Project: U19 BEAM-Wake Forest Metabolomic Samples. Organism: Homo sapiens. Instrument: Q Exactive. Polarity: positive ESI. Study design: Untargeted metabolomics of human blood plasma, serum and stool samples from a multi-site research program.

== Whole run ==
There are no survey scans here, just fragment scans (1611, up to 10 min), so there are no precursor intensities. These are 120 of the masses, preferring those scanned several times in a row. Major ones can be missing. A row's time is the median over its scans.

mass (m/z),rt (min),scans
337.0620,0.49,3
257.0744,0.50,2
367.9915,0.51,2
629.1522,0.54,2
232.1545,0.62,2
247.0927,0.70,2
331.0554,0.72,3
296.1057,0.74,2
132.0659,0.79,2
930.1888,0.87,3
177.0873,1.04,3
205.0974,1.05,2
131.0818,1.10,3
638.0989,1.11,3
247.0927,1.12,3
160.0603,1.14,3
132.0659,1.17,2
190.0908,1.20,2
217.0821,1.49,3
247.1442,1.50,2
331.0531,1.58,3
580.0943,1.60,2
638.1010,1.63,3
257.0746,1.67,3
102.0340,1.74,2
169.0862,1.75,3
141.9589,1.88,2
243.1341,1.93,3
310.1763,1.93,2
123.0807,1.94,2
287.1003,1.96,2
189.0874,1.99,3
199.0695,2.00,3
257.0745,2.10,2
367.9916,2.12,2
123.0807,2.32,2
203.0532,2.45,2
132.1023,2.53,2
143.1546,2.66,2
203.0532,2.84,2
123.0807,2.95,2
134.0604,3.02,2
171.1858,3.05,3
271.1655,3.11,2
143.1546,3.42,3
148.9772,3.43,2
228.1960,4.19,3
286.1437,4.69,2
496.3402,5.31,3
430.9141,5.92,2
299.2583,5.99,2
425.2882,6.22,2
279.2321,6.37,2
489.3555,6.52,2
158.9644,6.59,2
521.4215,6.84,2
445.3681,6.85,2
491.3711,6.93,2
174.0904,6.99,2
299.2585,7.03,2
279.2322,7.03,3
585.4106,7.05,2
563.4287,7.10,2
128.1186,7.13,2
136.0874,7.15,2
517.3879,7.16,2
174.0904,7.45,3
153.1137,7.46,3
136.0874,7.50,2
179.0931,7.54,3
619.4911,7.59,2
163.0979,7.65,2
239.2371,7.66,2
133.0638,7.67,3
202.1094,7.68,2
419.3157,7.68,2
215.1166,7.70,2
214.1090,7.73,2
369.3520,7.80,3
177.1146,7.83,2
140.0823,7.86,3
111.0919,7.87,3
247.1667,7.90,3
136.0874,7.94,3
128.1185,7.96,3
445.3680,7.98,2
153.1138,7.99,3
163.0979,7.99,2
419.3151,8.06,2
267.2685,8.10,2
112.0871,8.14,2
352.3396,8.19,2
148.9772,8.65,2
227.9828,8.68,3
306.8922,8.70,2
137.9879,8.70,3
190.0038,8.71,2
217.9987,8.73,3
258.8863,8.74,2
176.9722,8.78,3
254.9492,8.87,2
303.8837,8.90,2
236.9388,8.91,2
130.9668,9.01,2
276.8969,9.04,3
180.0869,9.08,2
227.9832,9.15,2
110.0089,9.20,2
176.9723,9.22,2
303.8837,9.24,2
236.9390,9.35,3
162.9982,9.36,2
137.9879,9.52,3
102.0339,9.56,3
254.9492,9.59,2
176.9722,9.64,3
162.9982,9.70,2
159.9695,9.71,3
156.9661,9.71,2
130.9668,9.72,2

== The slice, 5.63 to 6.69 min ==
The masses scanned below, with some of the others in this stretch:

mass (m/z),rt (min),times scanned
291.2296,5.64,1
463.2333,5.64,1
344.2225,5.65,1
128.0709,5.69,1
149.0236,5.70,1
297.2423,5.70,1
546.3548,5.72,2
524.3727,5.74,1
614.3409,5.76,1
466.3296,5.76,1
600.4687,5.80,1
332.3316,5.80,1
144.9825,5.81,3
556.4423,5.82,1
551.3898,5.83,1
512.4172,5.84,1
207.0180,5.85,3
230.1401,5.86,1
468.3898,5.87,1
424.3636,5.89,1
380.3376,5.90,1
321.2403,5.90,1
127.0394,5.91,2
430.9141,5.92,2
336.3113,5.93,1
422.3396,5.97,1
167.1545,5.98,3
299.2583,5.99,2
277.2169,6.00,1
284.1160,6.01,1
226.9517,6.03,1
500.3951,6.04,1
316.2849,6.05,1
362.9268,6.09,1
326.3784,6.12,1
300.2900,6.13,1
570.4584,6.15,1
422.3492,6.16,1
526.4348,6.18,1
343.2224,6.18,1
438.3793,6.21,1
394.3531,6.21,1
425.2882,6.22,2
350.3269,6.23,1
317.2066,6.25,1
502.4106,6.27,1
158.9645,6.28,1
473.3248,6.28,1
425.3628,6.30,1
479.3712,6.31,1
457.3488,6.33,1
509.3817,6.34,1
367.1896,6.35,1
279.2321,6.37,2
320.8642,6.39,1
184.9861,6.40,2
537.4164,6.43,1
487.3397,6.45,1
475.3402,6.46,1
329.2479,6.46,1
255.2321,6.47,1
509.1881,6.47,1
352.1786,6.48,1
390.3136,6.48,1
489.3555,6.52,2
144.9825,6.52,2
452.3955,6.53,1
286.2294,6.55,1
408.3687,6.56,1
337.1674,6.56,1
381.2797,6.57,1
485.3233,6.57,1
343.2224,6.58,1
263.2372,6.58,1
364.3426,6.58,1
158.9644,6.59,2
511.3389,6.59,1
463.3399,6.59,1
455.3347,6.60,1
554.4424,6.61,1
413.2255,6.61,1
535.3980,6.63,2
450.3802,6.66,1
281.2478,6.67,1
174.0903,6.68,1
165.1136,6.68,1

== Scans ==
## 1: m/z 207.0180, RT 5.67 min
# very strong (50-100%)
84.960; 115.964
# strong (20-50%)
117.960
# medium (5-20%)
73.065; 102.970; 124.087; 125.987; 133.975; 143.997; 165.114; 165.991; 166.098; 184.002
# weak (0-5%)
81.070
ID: Reads as inorganic or metal-containing ion. (p = 0.80)

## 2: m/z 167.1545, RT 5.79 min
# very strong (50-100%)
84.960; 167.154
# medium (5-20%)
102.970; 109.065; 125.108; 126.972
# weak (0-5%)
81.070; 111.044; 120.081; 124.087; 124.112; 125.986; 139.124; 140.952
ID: Tentative composition C10H19N2+. This spectrum alone may not be enough to confirm it.

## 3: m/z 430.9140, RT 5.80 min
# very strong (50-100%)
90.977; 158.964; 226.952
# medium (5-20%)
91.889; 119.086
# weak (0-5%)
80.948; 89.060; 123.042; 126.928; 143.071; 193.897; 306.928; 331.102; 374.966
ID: Reads as salt cluster ion. (p = 0.84)

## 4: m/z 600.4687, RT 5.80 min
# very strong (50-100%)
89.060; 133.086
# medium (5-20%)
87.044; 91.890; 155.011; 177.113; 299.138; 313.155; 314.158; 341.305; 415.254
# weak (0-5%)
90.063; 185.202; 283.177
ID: [M+NH4]+ of C30H62O10; probably Polidocanol, CCCCCCCCCCCCOCCOCCOCCOCCOCCOCCOCCOCCOCCO or a near isomer. (p = 0.84).
Peak formulas, by exact mass:
- 87.044 C4H7O2+
- 89.060 C4H9O2+
- 133.086 C6H13O3+
- 177.113 C8H17O4+
- 415.254 C18H39O10+

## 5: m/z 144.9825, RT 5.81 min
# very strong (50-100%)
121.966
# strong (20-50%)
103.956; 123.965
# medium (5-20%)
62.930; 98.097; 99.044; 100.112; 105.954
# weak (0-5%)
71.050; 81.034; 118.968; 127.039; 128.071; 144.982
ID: Reads as inorganic or metal-containing ion. (p = 0.80)

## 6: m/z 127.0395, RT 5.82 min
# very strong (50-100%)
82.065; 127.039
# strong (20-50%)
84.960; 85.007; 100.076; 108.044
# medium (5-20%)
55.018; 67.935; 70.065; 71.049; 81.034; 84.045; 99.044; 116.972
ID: Precursor loses CO to 99.044, CH2O2 to 81.034. By mass alone: 99.044 C5H7O2+, 81.034 C5H5O+, 71.049 C4H7O+, 55.018 C3H3O+.

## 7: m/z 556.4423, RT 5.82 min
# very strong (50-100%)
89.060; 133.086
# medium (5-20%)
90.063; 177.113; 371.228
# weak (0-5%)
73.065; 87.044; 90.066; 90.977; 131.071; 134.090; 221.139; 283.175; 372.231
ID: [M+NH4]+ of C28H58O9; probably Octaethylene glycol monododecyl ether, CCCCCCCCCCCCOCCOCCOCCOCCOCCOCCOCCOCCO or a near isomer. (p = 0.74).
Peak formulas, by exact mass:
- 87.044 C4H7O2+
- 89.060 C4H9O2+
- 133.086 C6H13O3+
- 177.113 C8H17O4+
- 371.228 C16H35O9+

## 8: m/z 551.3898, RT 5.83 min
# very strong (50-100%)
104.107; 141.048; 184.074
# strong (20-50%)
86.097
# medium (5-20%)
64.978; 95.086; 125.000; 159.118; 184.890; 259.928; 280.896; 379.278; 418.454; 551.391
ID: Tentatively the lipid LPC 20:1 (C28H56NO7P, [M+H]+). The selected precursor is its M+1 isotope peak. (p = 0.64)

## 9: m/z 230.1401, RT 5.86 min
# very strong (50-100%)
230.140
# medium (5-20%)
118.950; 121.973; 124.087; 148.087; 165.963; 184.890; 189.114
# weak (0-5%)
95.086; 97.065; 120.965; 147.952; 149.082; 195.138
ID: Tentative composition C12H16N5+. A better scan would help confirm this.

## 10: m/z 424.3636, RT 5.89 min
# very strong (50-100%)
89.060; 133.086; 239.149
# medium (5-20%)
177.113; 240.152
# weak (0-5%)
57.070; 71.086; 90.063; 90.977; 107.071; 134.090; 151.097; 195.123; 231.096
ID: [M+NH4]+ of C22H46O6; probably Laureth-5, CCCCCCCCCCCCOCCOCCOCCOCCOCCO or a near isomer. (p = 0.78).
Candidates for C22H46O6 [M+NH4]+, with the chance of each:
- 0.49 Laureth-5, CCCCCCCCCCCCOCCOCCOCCOCCOCCO
- 0.17 CCCCCCCCCCC(C)OCCOCCOCCOCCOCCO
- 0.09 CCCCCCCCCC(CC)OCCOCCOCCOCCOCCO
- 0.04 CCCCCCCC(CCCC)OCCOCCOCCOCCOCCO
- 0.21 not listed
Peak formulas, by exact mass:
- 151.097 C6H15O4+
- 195.123 C8H19O5+
- 239.149 C10H23O6+

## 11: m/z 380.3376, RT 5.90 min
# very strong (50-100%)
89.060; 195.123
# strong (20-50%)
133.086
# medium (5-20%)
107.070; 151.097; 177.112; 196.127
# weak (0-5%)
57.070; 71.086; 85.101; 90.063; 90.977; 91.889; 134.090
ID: Tentatively 3,6,9,12-Tetraoxatetracosan-1-ol, CCCCCCCCCCCCOCCOCCOCCOCCO or a related isomer (C20H42O5, [M+NH4]+). (p = 0.69).
Peak formulas, by exact mass:
- 107.070 C4H11O3+
- 151.097 C6H15O4+
- 195.123 C8H19O5+

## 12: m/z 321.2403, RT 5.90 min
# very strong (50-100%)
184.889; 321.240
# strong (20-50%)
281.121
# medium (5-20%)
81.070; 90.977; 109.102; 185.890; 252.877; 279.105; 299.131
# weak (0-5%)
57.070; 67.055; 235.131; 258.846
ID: Ion formula C18H34NaO3+; adduct and structure open. This ion alone may not settle the call. Some main peaks are unassigned, so the spectrum may be mixed.

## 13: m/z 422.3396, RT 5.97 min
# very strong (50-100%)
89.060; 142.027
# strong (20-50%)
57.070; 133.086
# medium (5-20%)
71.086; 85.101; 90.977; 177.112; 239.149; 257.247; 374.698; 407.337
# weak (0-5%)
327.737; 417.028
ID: By mass alone: 133.086 C6H13O3+, 89.060 C4H9O2+, 85.101 C6H13+, 71.086 C5H11+, 57.070 C4H9+. Often a marker: 133.086 (polyethylene glycol unit), 89.060 (polyethylene glycol unit); isomers are possible.

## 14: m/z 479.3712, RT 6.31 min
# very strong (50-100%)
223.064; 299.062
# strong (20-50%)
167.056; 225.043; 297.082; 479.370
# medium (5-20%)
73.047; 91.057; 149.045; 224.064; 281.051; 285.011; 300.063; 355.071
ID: By mass alone: 149.045 C5H9O5+.

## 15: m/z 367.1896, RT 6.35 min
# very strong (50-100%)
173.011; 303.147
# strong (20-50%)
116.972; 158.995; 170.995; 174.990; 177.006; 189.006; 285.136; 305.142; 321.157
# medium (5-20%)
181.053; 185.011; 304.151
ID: Unknown.

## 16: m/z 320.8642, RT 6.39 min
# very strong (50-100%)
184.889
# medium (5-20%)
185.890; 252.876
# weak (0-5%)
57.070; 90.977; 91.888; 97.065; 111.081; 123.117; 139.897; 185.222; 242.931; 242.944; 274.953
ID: Reads as inorganic or metal-containing ion. (p = 0.80)

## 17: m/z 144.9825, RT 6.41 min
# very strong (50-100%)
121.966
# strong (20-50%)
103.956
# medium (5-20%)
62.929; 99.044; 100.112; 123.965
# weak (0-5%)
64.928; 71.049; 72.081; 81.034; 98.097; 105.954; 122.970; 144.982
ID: Reads as inorganic or metal-containing ion. (p = 0.80)

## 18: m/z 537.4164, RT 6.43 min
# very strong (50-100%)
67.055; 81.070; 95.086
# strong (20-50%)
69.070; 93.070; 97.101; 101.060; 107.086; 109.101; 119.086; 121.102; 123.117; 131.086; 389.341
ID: Candidate ion formulas, none certain: C32H57O6+ 0.71. The first would be C32H56O6 as [M+H]+. Under C32H57O6+: fragments: 389.341 C26H45O2+, 131.086 C10H11+, 123.117 C9H15+, 121.102 C9H13+, 119.086 C9H11+, 109.101 C8H13+, 107.086 C8H11+, 101.060 C5H9O2+, 97.101 C7H13+, 95.086 C7H11+, 93.070 C7H9+, 81.070 C6H9+, 69.070 C5H9+, 67.055 C5H7+.

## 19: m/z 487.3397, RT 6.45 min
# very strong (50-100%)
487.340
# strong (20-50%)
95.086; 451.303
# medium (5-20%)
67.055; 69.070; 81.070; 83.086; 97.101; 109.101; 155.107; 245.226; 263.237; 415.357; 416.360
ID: Tentative composition C25H52KO6+. This ion alone may not settle the call. (p = 0.51).
Peak formulas, by exact mass:
- 67.055 C5H7+
- 69.070 C5H9+
- 81.070 C6H9+
- 83.086 C6H11+
- 95.086 C7H11+
- 97.101 C7H13+
- 109.101 C8H13+
- 155.107 C9H15O2+
- 245.226 C18H29+
- 263.237 C18H31O+
- 487.340 C25H52KO6+ precursor

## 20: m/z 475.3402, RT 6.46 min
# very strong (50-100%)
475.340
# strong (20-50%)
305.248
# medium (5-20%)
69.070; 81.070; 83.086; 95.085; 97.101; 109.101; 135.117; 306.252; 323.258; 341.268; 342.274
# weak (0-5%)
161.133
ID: By mass alone: 161.133 C12H17+, 135.117 C10H15+, 109.101 C8H13+, 97.101 C7H13+, 95.085 C7H11+, 83.086 C6H11+, 81.070 C6H9+, 69.070 C5H9+.

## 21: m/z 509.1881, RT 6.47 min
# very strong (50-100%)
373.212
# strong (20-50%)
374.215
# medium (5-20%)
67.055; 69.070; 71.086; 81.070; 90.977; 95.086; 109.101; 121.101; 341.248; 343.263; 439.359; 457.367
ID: By mass alone: 121.101 C9H13+, 109.101 C8H13+, 95.086 C7H11+, 81.070 C6H9+, 71.086 C5H11+, 69.070 C5H9+, 67.055 C5H7+.

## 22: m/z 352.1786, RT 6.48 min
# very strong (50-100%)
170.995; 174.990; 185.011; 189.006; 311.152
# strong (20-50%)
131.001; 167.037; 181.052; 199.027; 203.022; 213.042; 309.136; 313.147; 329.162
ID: Reads as metal adduct ion. (p = 0.76)

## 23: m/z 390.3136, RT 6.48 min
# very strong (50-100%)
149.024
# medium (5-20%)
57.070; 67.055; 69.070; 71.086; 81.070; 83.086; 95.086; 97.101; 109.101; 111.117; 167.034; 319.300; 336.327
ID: By mass alone: 111.117 C8H15+, 109.101 C8H13+, 97.101 C7H13+, 95.086 C7H11+, 83.086 C6H11+, 81.070 C6H9+, 71.086 C5H11+, 69.070 C5H9+, 67.055 C5H7+, 57.070 C4H9+.

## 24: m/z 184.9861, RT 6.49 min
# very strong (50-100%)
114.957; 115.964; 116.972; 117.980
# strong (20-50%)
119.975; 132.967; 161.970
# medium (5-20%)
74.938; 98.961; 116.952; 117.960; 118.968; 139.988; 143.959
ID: Reads as inorganic or metal-containing ion. (p = 0.80)

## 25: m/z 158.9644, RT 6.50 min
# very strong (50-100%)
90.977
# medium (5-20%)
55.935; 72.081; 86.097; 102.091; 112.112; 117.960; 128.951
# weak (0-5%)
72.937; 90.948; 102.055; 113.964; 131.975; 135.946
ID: Reads as salt cluster ion. (p = 0.80)

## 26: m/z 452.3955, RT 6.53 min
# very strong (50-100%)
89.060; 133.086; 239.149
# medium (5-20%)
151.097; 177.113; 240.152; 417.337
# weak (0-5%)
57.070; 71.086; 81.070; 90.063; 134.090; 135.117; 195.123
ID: [M+NH4]+ of C24H50O6; probably CCCCCCCCCCCCCCOCCOCCOCCOCCOCCO or a near isomer. (p = 0.73).
Peak formulas, by exact mass:
- 57.070 C4H9+
- 71.086 C5H11+
- 81.070 C6H9+
- 151.097 C6H15O4+
- 195.123 C8H19O5+
- 239.149 C10H23O6+

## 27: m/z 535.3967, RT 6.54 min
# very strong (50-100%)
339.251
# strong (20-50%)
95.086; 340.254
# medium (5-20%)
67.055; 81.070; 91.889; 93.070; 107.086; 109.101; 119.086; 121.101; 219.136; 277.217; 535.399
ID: By mass alone: 121.101 C9H13+, 119.086 C9H11+, 109.101 C8H13+, 107.086 C8H11+, 95.086 C7H11+, 93.070 C7H9+, 81.070 C6H9+, 67.055 C5H7+.

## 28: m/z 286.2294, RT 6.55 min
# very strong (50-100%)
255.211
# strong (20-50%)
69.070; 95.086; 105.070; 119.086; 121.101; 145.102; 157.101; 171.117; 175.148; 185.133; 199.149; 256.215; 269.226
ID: By mass alone: 171.117 C13H15+, 157.101 C12H13+, 145.102 C11H13+, 121.101 C9H13+, 119.086 C9H11+, 105.070 C8H9+, 95.086 C7H11+, 69.070 C5H9+.

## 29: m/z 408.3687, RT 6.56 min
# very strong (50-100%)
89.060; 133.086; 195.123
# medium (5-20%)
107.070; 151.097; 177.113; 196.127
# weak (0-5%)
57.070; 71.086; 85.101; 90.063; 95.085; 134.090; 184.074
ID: Tentatively 2-[2-[2-(2-tetradecoxyethoxy)ethoxy]ethoxy]ethanol, CCCCCCCCCCCCCCOCCOCCOCCOCCO or a related isomer (C22H46O5, [M+NH4]+). (p = 0.64). Class: Organooxygen compounds.
Peak formulas, by exact mass:
- 107.070 C4H11O3+
- 151.097 C6H15O4+
- 195.123 C8H19O5+

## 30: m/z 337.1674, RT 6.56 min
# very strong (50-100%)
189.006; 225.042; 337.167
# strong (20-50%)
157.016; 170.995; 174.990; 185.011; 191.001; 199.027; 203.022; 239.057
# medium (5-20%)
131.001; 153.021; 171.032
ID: Reads as metal adduct ion. (p = 0.88)

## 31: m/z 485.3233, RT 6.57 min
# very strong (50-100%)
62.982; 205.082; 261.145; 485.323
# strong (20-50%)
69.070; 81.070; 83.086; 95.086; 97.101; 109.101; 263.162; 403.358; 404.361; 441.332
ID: By mass alone: 109.101 C8H13+, 97.101 C7H13+, 95.086 C7H11+, 83.086 C6H11+, 81.070 C6H9+, 69.070 C5H9+.

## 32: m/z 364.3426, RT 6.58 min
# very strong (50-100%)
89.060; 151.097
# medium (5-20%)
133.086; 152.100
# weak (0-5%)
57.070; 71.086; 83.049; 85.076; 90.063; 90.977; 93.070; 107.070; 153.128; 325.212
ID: Tentatively 2-[2-(2-tetradecoxyethoxy)ethoxy]ethanol, CCCCCCCCCCCCCCOCCOCCOCCO or a related isomer (C20H42O4, [M+NH4]+). (p = 0.58).
Peak formulas, by exact mass:
- 107.070 C4H11O3+
- 151.097 C6H15O4+

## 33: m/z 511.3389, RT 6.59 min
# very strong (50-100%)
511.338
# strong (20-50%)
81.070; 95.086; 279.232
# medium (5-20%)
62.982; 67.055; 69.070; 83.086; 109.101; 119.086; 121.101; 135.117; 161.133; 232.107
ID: Tentative composition C30H48NaO5+. This ion alone may not settle the call. (p = 0.63).
Peak formulas, by exact mass:
- 67.055 C5H7+
- 69.070 C5H9+
- 81.070 C6H9+
- 83.086 C6H11+
- 95.086 C7H11+
- 109.101 C8H13+
- 119.086 C9H11+
- 121.101 C9H13+
- 135.117 C10H15+
- 161.133 C12H17+
- 232.107 C12H17NaO3+•
- 279.232 C18H31O2+
- 511.338 C30H48NaO5+ precursor

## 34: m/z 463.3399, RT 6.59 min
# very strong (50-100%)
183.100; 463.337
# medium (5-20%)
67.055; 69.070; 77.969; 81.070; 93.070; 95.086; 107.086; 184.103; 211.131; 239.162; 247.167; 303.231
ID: Candidate ion formulas, none certain: C26H48NaO5+ 0.10. By mass alone: 107.086 C8H11+, 95.086 C7H11+, 93.070 C7H9+, 81.070 C6H9+, 69.070 C5H9+, 67.055 C5H7+.

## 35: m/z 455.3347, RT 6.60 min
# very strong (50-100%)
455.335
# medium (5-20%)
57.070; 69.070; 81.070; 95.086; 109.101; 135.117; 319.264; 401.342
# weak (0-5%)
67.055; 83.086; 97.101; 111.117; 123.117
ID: Tentative composition C24H48NaO6+. A better scan would help confirm this. (p = 0.71).
Peak formulas, by exact mass:
- 57.070 C4H9+
- 67.055 C5H7+
- 69.070 C5H9+
- 81.070 C6H9+
- 83.086 C6H11+
- 95.086 C7H11+
- 97.101 C7H13+
- 109.101 C8H13+
- 111.117 C8H15+
- 123.117 C9H15+
- 135.117 C10H15+
- 319.264 C21H35O2+
- 455.335 C24H48NaO6+ precursor

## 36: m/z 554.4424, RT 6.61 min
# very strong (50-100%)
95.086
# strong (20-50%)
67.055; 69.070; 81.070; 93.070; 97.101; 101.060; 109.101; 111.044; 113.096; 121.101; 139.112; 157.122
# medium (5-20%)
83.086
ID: Tentative composition C32H60NO6+. This spectrum alone may not be enough to confirm it. (p = 0.54).
Peak formulas, by exact mass:
- 67.055 C5H7+
- 69.070 C5H9+
- 81.070 C6H9+
- 83.086 C6H11+
- 93.070 C7H9+
- 95.086 C7H11+
- 97.101 C7H13+
- 101.060 C5H9O2+
- 109.101 C8H13+
- 111.044 C6H7O2+
- 113.096 C7H13O+
- 121.101 C9H13+
- 139.112 C9H15O+
- 157.122 C9H17O2+

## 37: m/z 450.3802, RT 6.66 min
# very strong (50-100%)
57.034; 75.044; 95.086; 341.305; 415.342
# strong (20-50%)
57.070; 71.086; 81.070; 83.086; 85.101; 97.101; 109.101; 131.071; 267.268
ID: Tentatively 3-(2,3-Dihydroxypropoxy)-2-hydroxypropyl stearate, CCCCCCCCCCCCCCCCCC(=O)OCC(O)COCC(O)CO or a related isomer (C24H48O6, [M+NH4]+). (p = 0.52). Class: Glycerolipids.
Peak formulas, by exact mass:
- 57.034 C3H5O+
- 57.070 C4H9+
- 71.086 C5H11+
- 75.044 C3H7O2+
- 81.070 C6H9+
- 83.086 C6H11+
- 85.101 C6H13+
- 95.086 C7H11+
- 97.101 C7H13+
- 109.101 C8H13+
- 131.071 C6H11O3+
- 341.305 C21H41O3+
- 415.342 C24H47O5+ (H2O + NH3 lost)

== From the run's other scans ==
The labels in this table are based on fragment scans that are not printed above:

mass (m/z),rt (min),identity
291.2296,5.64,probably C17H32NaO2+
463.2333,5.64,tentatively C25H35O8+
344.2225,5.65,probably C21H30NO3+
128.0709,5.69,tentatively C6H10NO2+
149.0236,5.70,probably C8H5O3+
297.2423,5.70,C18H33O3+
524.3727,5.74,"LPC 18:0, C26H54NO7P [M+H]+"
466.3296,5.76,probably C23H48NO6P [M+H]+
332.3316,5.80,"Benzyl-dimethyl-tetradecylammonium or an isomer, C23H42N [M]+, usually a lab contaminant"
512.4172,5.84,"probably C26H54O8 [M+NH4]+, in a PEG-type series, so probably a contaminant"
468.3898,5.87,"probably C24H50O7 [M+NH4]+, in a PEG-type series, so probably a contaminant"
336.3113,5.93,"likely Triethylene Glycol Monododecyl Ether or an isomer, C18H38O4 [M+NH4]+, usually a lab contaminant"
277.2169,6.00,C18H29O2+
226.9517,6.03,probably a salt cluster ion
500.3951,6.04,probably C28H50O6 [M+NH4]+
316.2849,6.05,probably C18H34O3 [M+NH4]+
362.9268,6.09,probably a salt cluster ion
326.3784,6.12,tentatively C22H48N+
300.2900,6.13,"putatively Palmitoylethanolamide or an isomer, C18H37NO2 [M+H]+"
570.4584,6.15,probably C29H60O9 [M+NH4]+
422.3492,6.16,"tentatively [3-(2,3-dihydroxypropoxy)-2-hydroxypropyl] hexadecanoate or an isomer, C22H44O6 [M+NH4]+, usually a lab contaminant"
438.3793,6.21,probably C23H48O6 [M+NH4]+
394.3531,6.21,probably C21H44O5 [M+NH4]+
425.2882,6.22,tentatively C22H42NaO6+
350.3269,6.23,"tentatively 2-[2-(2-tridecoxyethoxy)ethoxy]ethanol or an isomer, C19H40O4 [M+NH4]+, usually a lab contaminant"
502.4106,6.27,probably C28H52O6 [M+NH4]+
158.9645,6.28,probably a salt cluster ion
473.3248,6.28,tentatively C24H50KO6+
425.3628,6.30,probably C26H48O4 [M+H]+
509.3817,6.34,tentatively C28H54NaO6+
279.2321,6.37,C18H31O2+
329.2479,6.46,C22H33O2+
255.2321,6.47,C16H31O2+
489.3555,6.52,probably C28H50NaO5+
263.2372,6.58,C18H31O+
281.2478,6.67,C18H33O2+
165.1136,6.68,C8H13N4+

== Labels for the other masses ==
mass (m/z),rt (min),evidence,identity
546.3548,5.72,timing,probably [M+Na]+ of the molecule that gives 524.3727 (LPC 18:0)
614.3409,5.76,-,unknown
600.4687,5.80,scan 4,"likely Polidocanol or an isomer, C30H62O10 [M+NH4]+, usually a lab contaminant"
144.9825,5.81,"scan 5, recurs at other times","probably an inorganic or metal-containing ion (perhaps background, or a peak's tail)"
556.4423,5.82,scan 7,"likely Octaethylene glycol monododecyl ether or an isomer, C28H58O9 [M+NH4]+, usually a lab contaminant"
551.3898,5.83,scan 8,perhaps an isotope peak of C28H57NO7P+
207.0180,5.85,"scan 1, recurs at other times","probably an inorganic or metal-containing ion (perhaps background, or a peak's tail)"
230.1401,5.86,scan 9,tentatively C12H16N5+
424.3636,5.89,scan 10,"likely Laureth-5 or an isomer, C22H46O6 [M+NH4]+, usually a lab contaminant"
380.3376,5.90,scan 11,"tentatively 3,6,9,12-Tetraoxatetracosan-1-ol or an isomer, C20H42O5 [M+NH4]+, usually a lab contaminant"
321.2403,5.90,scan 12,probably C18H34NaO3+ (the spectrum may be mixed)
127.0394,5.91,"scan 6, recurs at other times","unknown (perhaps background, or a peak's tail)"
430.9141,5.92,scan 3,probably a salt cluster ion
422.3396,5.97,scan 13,unknown
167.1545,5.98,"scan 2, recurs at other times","tentatively C10H19N2+ (perhaps background, or a peak's tail)"
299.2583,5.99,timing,probably [M+H]+ of the molecule that gives 316.2849 (C18H34O3)
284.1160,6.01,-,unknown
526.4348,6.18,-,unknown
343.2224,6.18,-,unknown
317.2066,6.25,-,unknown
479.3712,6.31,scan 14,unknown
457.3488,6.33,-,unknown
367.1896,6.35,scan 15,unknown
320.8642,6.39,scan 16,probably an inorganic or metal-containing ion
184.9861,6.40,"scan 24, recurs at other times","probably an inorganic or metal-containing ion (perhaps background, or a peak's tail)"
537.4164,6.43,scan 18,unknown
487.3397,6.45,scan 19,tentatively C25H52KO6+
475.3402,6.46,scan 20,unknown
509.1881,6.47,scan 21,unknown
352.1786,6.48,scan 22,probably a metal adduct ion
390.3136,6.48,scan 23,unknown
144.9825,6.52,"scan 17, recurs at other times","probably an inorganic or metal-containing ion (perhaps background, or a peak's tail)"
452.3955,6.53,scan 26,"likely CCCCCCCCCCCCCCOCCOCCOCCOCCOCCO or an isomer, C24H50O6 [M+NH4]+, usually a lab contaminant"
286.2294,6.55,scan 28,unknown
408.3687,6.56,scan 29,"tentatively 2-[2-[2-(2-tetradecoxyethoxy)ethoxy]ethoxy]ethanol or an isomer, C22H46O5 [M+NH4]+, usually a lab contaminant"
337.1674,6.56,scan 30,probably a metal adduct ion
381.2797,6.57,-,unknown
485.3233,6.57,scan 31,unknown
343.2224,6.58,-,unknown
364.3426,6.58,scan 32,"tentatively 2-[2-(2-tetradecoxyethoxy)ethoxy]ethanol or an isomer, C20H42O4 [M+NH4]+, usually a lab contaminant"
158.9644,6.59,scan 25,probably a salt cluster ion
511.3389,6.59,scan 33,tentatively C30H48NaO5+
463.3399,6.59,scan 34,unknown
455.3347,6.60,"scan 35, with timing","probably [M+Na]+ of the molecule that gives 450.3802 (C24H48O6), usually a lab contaminant"
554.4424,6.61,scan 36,tentatively C32H60NO6+
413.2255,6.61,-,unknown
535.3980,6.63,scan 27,unknown
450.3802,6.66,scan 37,"tentatively 3-(2,3-Dihydroxypropoxy)-2-hydroxypropyl stearate or an isomer, C24H48O6 [M+NH4]+, usually a lab contaminant"
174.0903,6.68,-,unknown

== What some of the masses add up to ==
- At 5.74 min, 2 masses probably come from one molecule, LPC 18:0 (C26H54NO7P): 524.3727 [M+H]+ and 546.3548 [M+Na]+.
- At 6.05 min, 2 masses probably come from one molecule, C18H34O3: 316.2849 [M+NH4]+ and 299.2583 [M+H]+.
- At 6.66 min, 2 masses probably come from one molecule, tentatively 3-(2,3-Dihydroxypropoxy)-2-hydroxypropyl stearate or an isomer (C24H48O6), usually a lab contaminant: 450.3802 [M+NH4]+ and 455.3347 [M+Na]+.